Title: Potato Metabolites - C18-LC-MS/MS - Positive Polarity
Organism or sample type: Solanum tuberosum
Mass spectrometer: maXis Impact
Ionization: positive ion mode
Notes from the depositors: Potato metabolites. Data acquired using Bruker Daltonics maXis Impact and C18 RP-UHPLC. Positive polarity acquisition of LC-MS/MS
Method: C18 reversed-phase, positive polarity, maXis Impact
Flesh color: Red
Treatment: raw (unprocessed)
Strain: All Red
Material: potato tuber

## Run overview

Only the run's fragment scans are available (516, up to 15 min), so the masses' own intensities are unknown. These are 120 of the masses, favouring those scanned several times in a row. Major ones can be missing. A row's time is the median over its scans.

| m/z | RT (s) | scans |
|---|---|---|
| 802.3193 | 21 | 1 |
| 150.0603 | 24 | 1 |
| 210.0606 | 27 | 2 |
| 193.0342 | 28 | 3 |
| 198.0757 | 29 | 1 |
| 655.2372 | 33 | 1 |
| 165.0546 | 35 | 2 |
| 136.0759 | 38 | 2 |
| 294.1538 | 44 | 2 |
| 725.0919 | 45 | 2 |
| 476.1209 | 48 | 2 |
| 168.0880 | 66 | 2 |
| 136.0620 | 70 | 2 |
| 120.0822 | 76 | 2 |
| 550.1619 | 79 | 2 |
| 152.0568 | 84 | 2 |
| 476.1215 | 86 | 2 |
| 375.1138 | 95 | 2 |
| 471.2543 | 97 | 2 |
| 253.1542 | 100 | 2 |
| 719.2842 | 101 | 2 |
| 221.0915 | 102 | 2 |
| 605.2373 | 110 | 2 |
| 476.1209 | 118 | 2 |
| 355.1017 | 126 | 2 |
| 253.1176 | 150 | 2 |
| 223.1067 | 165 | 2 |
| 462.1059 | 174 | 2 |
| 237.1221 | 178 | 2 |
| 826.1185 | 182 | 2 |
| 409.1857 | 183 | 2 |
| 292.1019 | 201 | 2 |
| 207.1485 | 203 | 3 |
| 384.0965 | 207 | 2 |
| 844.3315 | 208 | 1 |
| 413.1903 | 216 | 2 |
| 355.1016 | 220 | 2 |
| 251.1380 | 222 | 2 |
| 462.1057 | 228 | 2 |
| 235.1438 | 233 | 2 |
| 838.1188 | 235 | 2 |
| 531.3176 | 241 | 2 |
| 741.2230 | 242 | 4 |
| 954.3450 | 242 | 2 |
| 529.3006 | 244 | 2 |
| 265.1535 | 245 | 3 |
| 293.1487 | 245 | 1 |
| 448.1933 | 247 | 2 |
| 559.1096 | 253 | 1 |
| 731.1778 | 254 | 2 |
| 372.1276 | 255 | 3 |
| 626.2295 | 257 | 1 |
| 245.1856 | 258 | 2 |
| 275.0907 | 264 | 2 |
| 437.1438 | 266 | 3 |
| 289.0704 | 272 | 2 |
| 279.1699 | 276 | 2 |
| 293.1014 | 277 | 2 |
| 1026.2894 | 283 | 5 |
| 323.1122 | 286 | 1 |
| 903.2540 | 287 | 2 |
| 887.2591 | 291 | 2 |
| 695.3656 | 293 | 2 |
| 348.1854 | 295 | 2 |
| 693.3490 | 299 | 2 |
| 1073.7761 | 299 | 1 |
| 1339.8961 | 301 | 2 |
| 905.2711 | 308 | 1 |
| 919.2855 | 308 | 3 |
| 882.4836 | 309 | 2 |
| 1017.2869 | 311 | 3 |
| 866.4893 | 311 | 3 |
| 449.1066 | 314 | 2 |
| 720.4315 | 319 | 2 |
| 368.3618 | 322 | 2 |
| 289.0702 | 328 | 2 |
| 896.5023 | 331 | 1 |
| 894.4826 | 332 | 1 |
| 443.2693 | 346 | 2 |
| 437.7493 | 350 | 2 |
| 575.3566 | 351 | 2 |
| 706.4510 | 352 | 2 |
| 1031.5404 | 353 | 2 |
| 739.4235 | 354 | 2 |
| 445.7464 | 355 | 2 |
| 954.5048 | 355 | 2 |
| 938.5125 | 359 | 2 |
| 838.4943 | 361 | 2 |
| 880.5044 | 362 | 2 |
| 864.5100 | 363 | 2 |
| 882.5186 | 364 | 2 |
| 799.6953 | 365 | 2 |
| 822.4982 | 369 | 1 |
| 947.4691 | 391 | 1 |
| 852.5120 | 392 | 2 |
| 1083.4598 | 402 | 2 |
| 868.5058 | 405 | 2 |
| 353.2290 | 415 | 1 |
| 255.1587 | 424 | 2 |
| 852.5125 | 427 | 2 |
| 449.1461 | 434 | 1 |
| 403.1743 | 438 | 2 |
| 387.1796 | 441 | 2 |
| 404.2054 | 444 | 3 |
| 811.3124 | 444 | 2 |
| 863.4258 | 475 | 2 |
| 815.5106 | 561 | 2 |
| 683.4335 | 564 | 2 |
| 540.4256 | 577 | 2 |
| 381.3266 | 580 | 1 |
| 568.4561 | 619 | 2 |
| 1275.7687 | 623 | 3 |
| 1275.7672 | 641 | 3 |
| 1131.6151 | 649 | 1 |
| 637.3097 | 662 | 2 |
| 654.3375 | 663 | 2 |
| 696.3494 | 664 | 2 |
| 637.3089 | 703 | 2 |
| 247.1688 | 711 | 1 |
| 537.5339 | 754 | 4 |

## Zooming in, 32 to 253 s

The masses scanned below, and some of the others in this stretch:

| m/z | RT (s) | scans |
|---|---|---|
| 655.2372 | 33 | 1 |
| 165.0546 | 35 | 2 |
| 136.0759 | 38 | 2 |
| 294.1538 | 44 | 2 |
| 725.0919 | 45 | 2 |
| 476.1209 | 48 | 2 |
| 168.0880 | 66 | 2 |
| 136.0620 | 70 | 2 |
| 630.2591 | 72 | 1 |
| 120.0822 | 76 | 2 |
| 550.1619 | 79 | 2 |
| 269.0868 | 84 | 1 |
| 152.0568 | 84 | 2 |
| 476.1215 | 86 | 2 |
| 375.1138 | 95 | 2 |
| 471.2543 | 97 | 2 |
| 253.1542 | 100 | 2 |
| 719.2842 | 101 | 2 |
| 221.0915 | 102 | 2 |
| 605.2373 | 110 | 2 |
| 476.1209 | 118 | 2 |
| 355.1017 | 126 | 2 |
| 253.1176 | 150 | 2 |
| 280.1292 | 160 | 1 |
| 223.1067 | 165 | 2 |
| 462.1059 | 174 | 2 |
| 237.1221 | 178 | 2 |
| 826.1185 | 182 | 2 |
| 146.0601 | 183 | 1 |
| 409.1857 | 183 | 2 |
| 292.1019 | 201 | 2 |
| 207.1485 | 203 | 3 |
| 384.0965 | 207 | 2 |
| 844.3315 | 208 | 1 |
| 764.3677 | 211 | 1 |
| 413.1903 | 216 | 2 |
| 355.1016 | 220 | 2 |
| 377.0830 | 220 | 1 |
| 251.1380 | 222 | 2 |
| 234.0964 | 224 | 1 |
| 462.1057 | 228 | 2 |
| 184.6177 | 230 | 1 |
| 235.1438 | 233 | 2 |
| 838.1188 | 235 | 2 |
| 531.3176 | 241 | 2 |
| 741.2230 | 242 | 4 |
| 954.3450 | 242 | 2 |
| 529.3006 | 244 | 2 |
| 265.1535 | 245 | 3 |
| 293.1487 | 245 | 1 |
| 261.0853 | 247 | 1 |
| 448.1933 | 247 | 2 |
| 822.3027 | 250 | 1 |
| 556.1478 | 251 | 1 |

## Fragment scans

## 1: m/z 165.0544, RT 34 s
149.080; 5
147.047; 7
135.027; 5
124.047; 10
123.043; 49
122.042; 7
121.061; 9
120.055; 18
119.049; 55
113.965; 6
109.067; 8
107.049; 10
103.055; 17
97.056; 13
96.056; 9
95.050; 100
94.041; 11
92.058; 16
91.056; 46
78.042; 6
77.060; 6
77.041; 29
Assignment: Ion formula C9H9O3+; adduct and structure open. This scan alone may not settle the call. Confidence 0.97.
Peak formulas, by exact mass:
94.041 = C6H6O+•
95.050 = C6H7O+ loss of C3H2O2
103.055 = C8H7+ loss of CH2O3
107.049 = C7H7O+ loss of C2H2O2
119.049 = C8H7O+ loss of CH2O2
123.043 = C7H7O2+ loss of C2H2O

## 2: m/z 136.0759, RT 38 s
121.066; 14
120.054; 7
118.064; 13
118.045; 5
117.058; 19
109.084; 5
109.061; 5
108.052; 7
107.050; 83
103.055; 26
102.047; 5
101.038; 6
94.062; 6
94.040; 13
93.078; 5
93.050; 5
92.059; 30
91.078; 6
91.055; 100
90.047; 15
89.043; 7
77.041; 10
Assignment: Ion formula C8H10NO+; adduct and structure open. This scan alone may not settle the call. Confidence 0.98.
Peak formulas, by exact mass:
90.047 = C7H6+•
91.055 = C7H7+ loss of CH3NO
101.038 = C8H5+ loss of H2O + NH3
107.050 = C7H7O+ loss of CH3N

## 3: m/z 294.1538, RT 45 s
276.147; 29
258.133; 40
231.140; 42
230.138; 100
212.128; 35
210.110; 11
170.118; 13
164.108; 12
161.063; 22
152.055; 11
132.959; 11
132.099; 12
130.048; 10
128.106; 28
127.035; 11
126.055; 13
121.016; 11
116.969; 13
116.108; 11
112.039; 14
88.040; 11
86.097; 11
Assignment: Likely formula C12H23NO7 ([M+H]+, ion C12H24NO7+). Confidence 0.99.
Chance of each structure for C12H23NO7 [M+H]+:
CC(C)CC(NC(C=O)C(O)C(O)C(O)CO)C(=O)O, p=11%
CCC(C)C(NC(C=O)C(O)C(O)C(O)CO)C(=O)O (in silico), p=9%
CC(C)CC(NCC(=O)C(O)C(O)C(O)CO)C(=O)O, p=4%
CC(C)(C)C(N)C(=O)OCC(=O)C(O)C(O)C(O)CO, p=3%
something else, p=73%
Peak formulas, by exact mass:
86.097 = C5H12N+
88.040 = C3H6NO2+
112.039 = C5H6NO2+
116.108 = C6H14NO+ loss of C6H10O6
126.055 = C6H8NO2+
128.106 = C7H14NO+ loss of C5H10O6
152.055 = C4H10NO5+ loss of C8H14O2
170.118 = C9H16NO2+ loss of C3H8O5
212.128 = C11H18NO3+
230.138 = C11H20NO4+ loss of CH2O2 + H2O
258.133 = C12H20NO5+ loss of 2 H2O

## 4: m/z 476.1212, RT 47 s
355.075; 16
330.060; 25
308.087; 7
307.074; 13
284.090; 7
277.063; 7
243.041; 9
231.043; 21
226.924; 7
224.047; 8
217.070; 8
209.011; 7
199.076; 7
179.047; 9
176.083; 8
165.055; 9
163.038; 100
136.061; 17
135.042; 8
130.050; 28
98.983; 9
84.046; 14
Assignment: Tentative composition C19H26NO11S+. Confidence 0.52.
Peak formulas, by exact mass:
130.050 = C5H8NO3+
163.038 = C9H7O3+
165.055 = C9H9O3+
199.076 = C13H11O2+
209.011 = C6H9O6S+
217.070 = C9H13O6+
284.090 = C16H14NO4+
307.074 = C11H17NO7S+•
330.060 = C16H12NO7+

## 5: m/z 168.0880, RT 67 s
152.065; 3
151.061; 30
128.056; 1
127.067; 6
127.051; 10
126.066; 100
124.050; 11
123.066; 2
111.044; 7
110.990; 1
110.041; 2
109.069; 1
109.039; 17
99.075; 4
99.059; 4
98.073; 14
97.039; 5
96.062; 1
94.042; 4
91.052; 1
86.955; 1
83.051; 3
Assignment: Likely formula C6H9N5O ([M+H]+, ion C6H10N5O+). Confidence 1.00. Likely class: Diazines.
Peak formulas, by exact mass:
97.039 = C4H5N2O+ loss of C2H5N3
109.039 = C5H5N2O+ loss of CH5N3
124.050 = C5H6N3O+ loss of CH4N2
126.066 = C5H8N3O+ loss of CH2N2
151.061 = C6H7N4O+ loss of NH3

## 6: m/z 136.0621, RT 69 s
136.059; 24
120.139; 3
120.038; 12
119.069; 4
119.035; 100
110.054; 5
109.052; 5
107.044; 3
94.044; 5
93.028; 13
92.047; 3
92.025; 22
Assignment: Ion formula C5H6N5+; adduct and structure open. This scan alone may not settle the call. Confidence 0.98.
Peak formulas, by exact mass:
92.025 = C4H2N3+ loss of CH4N2
119.035 = C5H3N4+ loss of NH3

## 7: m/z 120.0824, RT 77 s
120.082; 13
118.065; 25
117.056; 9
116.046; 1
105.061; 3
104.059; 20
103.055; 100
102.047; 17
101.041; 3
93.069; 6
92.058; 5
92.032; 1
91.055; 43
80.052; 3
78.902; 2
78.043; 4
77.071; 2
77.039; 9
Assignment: Neutral losses: NH3 to 103.055. Low-mass fragments fit 118.065 C8H8N+, 103.055 C8H7+, 91.055 C7H7+, 77.039 C6H5+. Commonly read as 91.055 (benzyl or tropylium), though other structures fit.

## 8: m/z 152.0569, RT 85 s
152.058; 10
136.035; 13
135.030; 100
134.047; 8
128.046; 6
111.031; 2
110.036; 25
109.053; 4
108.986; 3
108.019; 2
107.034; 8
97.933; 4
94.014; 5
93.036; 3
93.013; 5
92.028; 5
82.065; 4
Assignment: Ion formula C5H6N5O+; adduct and structure open. This scan alone may not settle the call. Confidence 0.95.
Peak formulas, by exact mass:
134.047 = C5H4N5+ loss of H2O
135.030 = C5H3N4O+ loss of NH3
152.058 = precursor

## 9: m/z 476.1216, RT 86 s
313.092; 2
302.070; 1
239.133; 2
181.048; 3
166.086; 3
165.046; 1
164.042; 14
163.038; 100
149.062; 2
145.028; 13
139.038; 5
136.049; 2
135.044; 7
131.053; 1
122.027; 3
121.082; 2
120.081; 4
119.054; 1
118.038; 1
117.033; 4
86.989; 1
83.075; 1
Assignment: Ion formula C19H26NO11S+; adduct and structure open. Confidence 0.97. Likely class: Carboxylic acids and derivatives.
Peak formulas, by exact mass:
120.081 = C8H10N+
135.044 = C8H7O2+
139.038 = C7H7O3+
145.028 = C9H5O2+
163.038 = C9H7O3+

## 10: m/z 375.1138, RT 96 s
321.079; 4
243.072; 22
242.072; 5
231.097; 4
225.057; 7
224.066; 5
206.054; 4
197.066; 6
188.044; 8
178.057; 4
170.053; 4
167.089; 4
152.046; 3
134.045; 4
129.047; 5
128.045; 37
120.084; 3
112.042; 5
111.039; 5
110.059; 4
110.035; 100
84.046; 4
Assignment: Likely formula C13H18N4O9 ([M+H]+, ion C13H19N4O9+). Confidence 0.76.
Chance of each structure for C13H18N4O9 [M+H]+:
Nc1c(C(=O)NC(CC(=O)O)C(=O)O)ncn1C1OC(CO)C(O)C1O, p=42%
Nc1nc(C2OC(CO)C(O)C2O)[nH]c1C(=O)NC(CC(=O)O)C(=O)O, p=4%
Nc1c(C(=O)NC(=O)CC(O)C(=O)O)ncn1C1OC(CO)C(O)C1O (in silico), p=3%
something else, p=51%
Peak formulas, by exact mass:
110.035 = C4H4N3O+
128.045 = C4H6N3O2+
224.066 = C9H10N3O4+ loss of C4H9NO5
243.072 = C8H11N4O5+ loss of C5H8O4

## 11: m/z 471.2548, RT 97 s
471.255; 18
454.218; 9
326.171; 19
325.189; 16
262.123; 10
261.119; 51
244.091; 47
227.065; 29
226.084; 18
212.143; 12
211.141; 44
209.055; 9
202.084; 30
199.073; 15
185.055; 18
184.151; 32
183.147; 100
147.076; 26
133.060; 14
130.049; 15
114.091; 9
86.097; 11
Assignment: Low-mass fragments fit 147.076 C5H11N2O3+, 86.097 C5H12N+.

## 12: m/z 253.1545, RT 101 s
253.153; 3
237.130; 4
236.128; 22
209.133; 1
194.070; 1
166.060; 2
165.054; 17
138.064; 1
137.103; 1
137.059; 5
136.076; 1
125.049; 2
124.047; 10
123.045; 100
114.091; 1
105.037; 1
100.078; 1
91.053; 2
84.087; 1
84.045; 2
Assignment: Likely N-(4-aminobutyl)-3-(3,4-dihydroxyphenyl)propanimidic acid, NCCCCNC(=O)CCc1ccc(O)c(O)c1 (C13H20N2O3, [M+H]+). Confidence 0.73. Likely class: Phenols.
Chance of each structure for C13H20N2O3 [M+H]+:
N-(4-aminobutyl)-3-(3,4-dihydroxyphenyl)propanimidic acid, NCCCCNC(=O)CCc1ccc(O)c(O)c1, p=73%
something else, p=27%
Peak formulas, by exact mass:
123.045 = C7H7O2+ from *Cc1ccc(O)c(O)c1
137.059 = C8H9O2+ from *CCc1ccc(O)c(O)c1
165.054 = C9H9O3+ from *C(=O)CCc1ccc(O)c(O)c1
236.128 = C13H18NO3+ loss of NH3
253.153 = precursor

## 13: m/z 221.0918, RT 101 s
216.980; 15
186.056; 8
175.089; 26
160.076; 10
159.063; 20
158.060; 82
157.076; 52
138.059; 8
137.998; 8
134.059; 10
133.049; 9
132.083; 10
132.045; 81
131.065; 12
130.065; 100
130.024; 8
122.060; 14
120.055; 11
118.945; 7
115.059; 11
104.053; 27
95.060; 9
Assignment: [M+H]+ of C11H12N2O3; best candidate, uncertain: Oxindolylalanine, NC(CC1C(=O)Nc2ccccc21)C(=O)O. Confidence 0.51.
Chance of each structure for C11H12N2O3 [M+H]+:
Oxindolylalanine, NC(CC1C(=O)Nc2ccccc21)C(=O)O, p=51%
2-amino-3-(3-hydroxyindol-3-yl)propanoic acid, NC(CC1(O)C=Nc2ccccc21)C(=O)O, p=3%
NC1CC2(O)C(O)c3ccccc3N2C1=O (in silico), p=3%
something else, p=43%
Peak formulas, by exact mass:
95.060 = C5H7N2+ loss of C6H6O3
122.060 = C7H8NO+ loss of C4H5NO2
130.065 = C9H8N+ loss of C2H5NO3
132.045 = C8H6NO+ loss of C3H7NO2
134.059 = C8H8NO+ loss of C3H5NO2
157.076 = C10H9N2+ loss of CH2O2 + H2O
158.060 = C10H8NO+ loss of CH5NO2
160.076 = C10H10NO+ loss of CH3NO2
186.056 = C11H8NO2+ loss of H2O + NH3

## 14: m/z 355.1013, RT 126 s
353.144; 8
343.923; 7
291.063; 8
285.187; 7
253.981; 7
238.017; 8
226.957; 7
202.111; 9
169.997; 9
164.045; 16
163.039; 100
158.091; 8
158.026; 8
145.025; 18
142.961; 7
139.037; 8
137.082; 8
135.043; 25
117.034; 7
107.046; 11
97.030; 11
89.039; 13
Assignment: Ion formula C16H19O9+; adduct and structure open. Confidence 1.00. Likely class: Cinnamic acids and derivatives.
Peak formulas, by exact mass:
89.039 = C7H5+
117.034 = C8H5O+
137.082 = C5H13O4+
163.039 = C9H7O3+ loss of C7H12O6

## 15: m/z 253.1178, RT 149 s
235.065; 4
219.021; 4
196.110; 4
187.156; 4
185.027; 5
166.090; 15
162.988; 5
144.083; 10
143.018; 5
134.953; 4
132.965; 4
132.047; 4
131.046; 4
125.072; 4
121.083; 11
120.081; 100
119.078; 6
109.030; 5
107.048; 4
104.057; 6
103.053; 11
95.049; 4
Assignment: Likely formula C12H16N2O4 ([M+H]+, ion C12H17N2O4+). Confidence 0.91. Likely class: Carboxylic acids and derivatives.
Peak formulas, by exact mass:
103.053 = C8H7+ loss of C4H10N2O4
107.048 = C7H7O+ loss of C5H10N2O3
120.081 = C8H10N+ loss of C4H7NO4
131.046 = C4H7N2O3+ loss of C8H10O

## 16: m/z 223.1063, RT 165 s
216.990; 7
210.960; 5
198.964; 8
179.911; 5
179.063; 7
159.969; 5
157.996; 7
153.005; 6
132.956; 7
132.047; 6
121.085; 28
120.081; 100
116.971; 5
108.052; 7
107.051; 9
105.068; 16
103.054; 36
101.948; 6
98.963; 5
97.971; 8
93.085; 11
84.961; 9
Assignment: Tentative composition C11H15N2O3+. Confidence 0.66. Likely class: Carboxylic acids and derivatives.
Chance of each structure for C11H14N2O3 [M+H]+:
Glycyl-phenylalanine, NCC(=O)NC(Cc1ccccc1)C(=O)O, p=28%
something else, p=72%
Peak formulas, by exact mass:
103.054 = C8H7+ loss of C3H8N2O3
120.081 = C8H10N+ loss of C3H5NO3

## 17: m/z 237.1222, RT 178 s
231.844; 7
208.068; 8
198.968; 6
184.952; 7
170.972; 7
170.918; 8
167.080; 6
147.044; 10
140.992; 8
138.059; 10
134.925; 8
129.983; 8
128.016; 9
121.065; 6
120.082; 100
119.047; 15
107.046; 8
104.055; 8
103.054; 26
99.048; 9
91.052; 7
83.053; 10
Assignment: Likely formula C12H16N2O3 ([M+H]+, ion C12H17N2O3+). Confidence 0.86. Likely class: Carboxylic acids and derivatives.
Peak formulas, by exact mass:
103.054 = C8H7+ loss of C4H10N2O3
107.046 = C2H7N2O3+ loss of C10H10
120.082 = C8H10N+ loss of C4H7NO3
121.065 = C8H9O+ loss of C4H8N2O2
147.044 = C9H7O2+ loss of C3H10N2O

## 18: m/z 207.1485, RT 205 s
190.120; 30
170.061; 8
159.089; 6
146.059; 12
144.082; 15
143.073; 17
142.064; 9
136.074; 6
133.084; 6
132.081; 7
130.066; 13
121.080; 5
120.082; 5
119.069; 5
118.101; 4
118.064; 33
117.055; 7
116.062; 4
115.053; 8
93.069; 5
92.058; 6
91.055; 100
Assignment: Likely formula C12H18N2O ([M+H]+, ion C12H19N2O+). Confidence 0.92. Likely class: Benzene and substituted derivatives. This scan alone may not settle the call.
Chance of each structure for C12H18N2O [M+H]+:
N-(4-aminobutyl)-2-phenylacetamide, NCCCCNC(=O)Cc1ccccc1 (in silico), p=19%
something else, p=81%
Peak formulas, by exact mass:
91.055 = C7H7+ loss of C5H12N2O
118.064 = C8H8N+ loss of C4H11NO
130.066 = C9H8N+
132.081 = C9H10N+ loss of C3H9NO
143.073 = C10H9N+•

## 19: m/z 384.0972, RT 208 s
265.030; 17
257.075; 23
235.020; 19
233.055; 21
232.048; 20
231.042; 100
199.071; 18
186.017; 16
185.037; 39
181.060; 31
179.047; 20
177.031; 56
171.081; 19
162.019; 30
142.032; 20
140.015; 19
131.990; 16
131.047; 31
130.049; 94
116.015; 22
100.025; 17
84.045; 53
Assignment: Low-mass fragments fit 130.049 C5H8NO3+, 84.045 C4H6NO+. Commonly read as 84.045 (glutamate or glutamine fragment), though other structures fit.

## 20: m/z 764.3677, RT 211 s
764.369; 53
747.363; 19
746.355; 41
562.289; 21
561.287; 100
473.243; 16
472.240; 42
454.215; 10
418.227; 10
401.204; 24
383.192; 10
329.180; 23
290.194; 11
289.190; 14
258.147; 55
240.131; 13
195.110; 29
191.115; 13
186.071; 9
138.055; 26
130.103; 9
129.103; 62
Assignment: Tentatively CC(=O)NC1C(O)OC(CO)C(O)C1OC(C)C(=O)NC(C)C(=O)NC(CCC(=O)NC(CCCCN)C(=O)NC(C)C(=O)NC(C)C(=O)O)C(=O)O or a related isomer (C31H53N7O15, [M+H]+). Confidence 0.59.
Peak formulas, by exact mass:
129.103 = C6H13N2O+
138.055 = C7H8NO2+
240.131 = C6H18N5O5+
258.147 = C12H16N7+
289.190 = C17H25N2O2+
290.194 = C10H24N7O3+
561.287 = C23H41N6O10+
746.355 = C31H52N7O14+ loss of H2O
747.363 = C31H53N7O14+•
764.369 = precursor

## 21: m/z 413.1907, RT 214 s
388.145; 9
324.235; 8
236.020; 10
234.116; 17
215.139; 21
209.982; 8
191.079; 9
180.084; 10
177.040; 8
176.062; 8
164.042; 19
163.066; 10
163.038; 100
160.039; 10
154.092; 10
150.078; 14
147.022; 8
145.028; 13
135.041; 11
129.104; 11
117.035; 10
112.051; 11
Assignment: Tentative composition C19H29N2O8+. This scan alone may not settle the call. Confidence 0.68.
Chance of each structure for C19H28N2O8 [M+H]+:
O=C(C=Cc1ccc(O)c(O)c1)NCCCCNCC(=O)C(O)C(O)C(O)CO (in silico), p=12%
something else, p=88%
Peak formulas, by exact mass:
135.041 = C3H7N2O4+
145.028 = C9H5O2+
150.078 = C8H10N2O+•
160.039 = C9H6NO2+
163.038 = C9H7O3+
177.040 = C6H9O6+
215.139 = C10H19N2O3+ loss of C9H10O5
234.116 = C16H14N2+•

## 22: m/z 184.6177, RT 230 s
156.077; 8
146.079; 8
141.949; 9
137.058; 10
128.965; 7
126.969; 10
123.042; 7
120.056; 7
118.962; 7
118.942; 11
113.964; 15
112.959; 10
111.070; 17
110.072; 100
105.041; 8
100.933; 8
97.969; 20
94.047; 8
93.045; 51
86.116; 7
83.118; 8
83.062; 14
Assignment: Unknown.

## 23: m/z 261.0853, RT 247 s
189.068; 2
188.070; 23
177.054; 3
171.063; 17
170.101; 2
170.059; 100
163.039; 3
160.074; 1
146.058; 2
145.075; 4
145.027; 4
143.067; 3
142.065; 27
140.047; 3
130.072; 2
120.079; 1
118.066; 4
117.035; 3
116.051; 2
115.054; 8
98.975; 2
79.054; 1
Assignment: [M+H]+ of C13H12N2O4; best candidate, uncertain: O=C(O)C1Cc2c([nH]c3ccccc23)C(C(=O)O)N1. Confidence 0.58.
Chance of each structure for C13H12N2O4 [M+H]+:
O=C(O)C1Cc2c([nH]c3ccccc23)C(C(=O)O)N1, p=58%
something else, p=42%
Peak formulas, by exact mass:
115.054 = C9H7+ loss of C4H6N2O4
142.065 = C10H8N+ loss of C3H5NO4
170.059 = C11H8NO+ loss of C2H5NO3
188.070 = C11H10NO2+ loss of C2H3NO2

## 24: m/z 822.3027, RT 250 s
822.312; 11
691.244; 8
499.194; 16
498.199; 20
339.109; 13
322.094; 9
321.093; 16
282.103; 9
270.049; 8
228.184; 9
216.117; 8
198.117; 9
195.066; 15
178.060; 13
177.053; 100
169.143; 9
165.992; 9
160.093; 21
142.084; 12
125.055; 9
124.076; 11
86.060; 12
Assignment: Neutral losses: C12H20O10 to 498.199. Low-mass fragments fit 124.076 C7H10NO+, 86.060 C4H8NO+.

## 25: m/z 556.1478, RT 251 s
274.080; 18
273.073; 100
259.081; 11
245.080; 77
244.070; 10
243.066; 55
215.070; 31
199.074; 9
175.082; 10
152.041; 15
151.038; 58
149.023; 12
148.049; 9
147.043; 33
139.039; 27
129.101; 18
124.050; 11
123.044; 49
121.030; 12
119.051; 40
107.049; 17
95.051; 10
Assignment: Low-mass fragments fit 123.044 C7H7O2+.

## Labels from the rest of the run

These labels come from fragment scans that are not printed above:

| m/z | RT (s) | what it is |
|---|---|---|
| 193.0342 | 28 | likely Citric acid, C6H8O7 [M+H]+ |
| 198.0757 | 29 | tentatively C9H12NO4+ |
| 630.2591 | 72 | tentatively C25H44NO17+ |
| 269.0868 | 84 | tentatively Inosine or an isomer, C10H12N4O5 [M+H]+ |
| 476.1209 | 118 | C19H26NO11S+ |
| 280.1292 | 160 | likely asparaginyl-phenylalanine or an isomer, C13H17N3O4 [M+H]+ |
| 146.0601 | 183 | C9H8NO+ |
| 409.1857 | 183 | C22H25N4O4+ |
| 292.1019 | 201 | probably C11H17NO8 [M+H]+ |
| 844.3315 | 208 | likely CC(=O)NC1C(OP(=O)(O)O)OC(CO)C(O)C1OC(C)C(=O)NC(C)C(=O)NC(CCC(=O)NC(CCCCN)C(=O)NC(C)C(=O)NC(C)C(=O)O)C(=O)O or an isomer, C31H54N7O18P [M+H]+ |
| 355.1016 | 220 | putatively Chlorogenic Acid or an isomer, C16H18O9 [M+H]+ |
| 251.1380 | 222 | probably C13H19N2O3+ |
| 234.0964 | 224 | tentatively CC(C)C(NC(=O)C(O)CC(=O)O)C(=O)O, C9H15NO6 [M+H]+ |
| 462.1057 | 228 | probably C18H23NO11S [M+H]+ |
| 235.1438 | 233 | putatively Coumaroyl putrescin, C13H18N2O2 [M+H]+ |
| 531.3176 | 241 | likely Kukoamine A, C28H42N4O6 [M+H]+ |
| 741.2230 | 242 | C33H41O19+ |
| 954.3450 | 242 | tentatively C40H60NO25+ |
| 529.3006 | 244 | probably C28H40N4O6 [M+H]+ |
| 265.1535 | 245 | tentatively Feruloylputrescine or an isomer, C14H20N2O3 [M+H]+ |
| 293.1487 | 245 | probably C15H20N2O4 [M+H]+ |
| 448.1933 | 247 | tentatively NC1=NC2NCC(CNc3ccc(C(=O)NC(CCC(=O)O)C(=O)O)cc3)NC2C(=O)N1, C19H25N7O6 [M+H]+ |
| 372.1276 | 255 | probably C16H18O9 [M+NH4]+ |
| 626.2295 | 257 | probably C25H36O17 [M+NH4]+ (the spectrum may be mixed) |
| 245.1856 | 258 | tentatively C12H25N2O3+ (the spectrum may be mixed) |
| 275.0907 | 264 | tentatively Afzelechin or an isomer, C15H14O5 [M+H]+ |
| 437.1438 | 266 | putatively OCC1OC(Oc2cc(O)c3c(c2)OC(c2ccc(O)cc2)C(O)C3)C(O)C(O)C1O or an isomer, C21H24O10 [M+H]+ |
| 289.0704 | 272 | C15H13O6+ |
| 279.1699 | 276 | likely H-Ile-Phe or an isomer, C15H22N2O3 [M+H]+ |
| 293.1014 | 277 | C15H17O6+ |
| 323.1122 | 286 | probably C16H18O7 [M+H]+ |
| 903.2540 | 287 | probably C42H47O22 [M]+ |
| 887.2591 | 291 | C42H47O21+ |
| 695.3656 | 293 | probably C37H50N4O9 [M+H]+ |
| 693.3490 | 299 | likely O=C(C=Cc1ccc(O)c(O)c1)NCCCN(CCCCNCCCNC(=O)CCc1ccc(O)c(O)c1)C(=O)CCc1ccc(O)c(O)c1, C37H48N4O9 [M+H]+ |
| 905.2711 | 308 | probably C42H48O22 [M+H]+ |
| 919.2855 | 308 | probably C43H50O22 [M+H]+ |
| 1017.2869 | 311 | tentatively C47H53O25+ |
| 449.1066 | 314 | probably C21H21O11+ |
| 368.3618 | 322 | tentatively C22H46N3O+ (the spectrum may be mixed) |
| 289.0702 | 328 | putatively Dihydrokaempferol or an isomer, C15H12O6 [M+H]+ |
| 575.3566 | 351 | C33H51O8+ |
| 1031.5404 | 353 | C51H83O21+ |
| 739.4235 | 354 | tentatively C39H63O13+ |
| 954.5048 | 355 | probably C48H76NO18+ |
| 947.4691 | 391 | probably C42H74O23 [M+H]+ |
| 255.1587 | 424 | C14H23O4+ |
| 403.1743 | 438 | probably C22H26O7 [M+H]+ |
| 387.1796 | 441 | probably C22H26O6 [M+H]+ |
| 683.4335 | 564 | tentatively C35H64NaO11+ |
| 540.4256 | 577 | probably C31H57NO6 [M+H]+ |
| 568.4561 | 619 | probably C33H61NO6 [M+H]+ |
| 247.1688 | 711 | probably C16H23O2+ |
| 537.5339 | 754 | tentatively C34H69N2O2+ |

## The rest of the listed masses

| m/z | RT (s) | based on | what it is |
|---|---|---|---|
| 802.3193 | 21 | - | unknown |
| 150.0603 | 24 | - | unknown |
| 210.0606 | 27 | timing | probably [M+NH4]+ of the molecule that gives 193.0342 (likely Citric acid) |
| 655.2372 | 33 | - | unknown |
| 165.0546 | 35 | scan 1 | probably C9H9O3+ |
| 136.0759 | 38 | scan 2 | probably C8H10NO+ |
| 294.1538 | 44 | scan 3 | probably C12H23NO7 [M+H]+ |
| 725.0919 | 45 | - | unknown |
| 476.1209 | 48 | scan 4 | tentatively C19H26NO11S+ |
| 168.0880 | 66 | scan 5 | probably C6H9N5O [M+H]+ |
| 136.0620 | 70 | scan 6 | probably C5H6N5+ |
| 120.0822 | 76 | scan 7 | unknown |
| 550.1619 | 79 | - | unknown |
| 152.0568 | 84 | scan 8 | probably C5H6N5O+ |
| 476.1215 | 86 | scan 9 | C19H26NO11S+ |
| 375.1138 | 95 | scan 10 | probably C13H18N4O9 [M+H]+ |
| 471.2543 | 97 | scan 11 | unknown |
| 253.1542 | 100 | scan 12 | likely N-(4-aminobutyl)-3-(3,4-dihydroxyphenyl)propanimidic acid, C13H20N2O3 [M+H]+ |
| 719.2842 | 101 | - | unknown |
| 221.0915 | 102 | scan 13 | tentatively Oxindolylalanine, C11H12N2O3 [M+H]+ |
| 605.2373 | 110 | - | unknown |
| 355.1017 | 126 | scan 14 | C16H19O9+ |
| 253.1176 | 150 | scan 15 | probably C12H16N2O4 [M+H]+ |
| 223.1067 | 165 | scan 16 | tentatively C11H15N2O3+ |
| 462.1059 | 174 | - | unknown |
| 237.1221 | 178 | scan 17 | probably C12H16N2O3 [M+H]+ |
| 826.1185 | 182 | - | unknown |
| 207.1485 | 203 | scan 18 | probably C12H18N2O [M+H]+ |
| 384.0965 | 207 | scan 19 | unknown |
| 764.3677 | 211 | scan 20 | tentatively CC(=O)NC1C(O)OC(CO)C(O)C1OC(C)C(=O)NC(C)C(=O)NC(CCC(=O)NC(CCCCN)C(=O)NC(C)C(=O)NC(C)C(=O)O)C(=O)O or an isomer, C31H53N7O15 [M+H]+ |
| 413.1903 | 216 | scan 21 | tentatively C19H29N2O8+ |
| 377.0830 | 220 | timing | probably [M+Na]+ of the molecule that gives 355.1016 (putatively Chlorogenic Acid or an isomer) |
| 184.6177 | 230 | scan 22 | unknown |
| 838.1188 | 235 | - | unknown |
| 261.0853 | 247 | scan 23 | tentatively O=C(O)C1Cc2c([nH]c3ccccc23)C(C(=O)O)N1, C13H12N2O4 [M+H]+ |
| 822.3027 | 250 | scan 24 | unknown |
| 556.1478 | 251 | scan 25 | unknown |
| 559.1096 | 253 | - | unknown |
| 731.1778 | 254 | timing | probably [2M+Na]+ of the molecule that gives 372.1276 (C16H18O9) |
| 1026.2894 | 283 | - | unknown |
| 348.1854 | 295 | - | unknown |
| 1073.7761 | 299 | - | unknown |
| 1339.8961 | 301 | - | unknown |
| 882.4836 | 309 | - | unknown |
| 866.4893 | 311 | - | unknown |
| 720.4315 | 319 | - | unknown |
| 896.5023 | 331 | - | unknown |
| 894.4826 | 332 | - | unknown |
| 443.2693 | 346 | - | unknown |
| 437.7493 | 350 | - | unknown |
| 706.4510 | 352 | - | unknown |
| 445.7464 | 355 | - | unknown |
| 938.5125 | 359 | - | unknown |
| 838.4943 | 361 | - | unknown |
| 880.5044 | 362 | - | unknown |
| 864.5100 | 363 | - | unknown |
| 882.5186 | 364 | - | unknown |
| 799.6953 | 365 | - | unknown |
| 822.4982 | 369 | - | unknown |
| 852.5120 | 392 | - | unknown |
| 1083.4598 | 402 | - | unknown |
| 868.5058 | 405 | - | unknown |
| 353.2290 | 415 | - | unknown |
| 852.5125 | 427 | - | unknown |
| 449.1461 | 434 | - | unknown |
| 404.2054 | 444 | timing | probably [M+NH4]+ of the molecule that gives 387.1796 (C22H26O6) |
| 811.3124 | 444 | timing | probably [2M+K]+ of the molecule that gives 387.1796 (C22H26O6) |
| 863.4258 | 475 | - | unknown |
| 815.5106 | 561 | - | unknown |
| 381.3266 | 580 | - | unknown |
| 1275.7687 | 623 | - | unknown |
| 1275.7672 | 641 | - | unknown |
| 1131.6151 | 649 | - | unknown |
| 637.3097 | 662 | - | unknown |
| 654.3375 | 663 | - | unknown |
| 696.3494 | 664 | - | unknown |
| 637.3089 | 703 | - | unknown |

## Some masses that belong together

- At 28 s, 2 masses probably come from one molecule, likely Citric acid (C6H8O7): 193.0342 [M+H]+ and 210.0606 [M+NH4]+.
- At 220 s, 2 masses probably come from one molecule, putatively Chlorogenic Acid or an isomer (C16H18O9): 355.1016 [M+H]+ and 377.0830 [M+Na]+.
- At 255 s, 2 masses probably come from one molecule, C16H18O9: 372.1276 [M+NH4]+ and 731.1778 [2M+Na]+.
- At 441 s, 3 masses probably come from one molecule, C22H26O6: 387.1796 [M+H]+, 404.2054 [M+NH4]+ and 811.3124 [2M+K]+.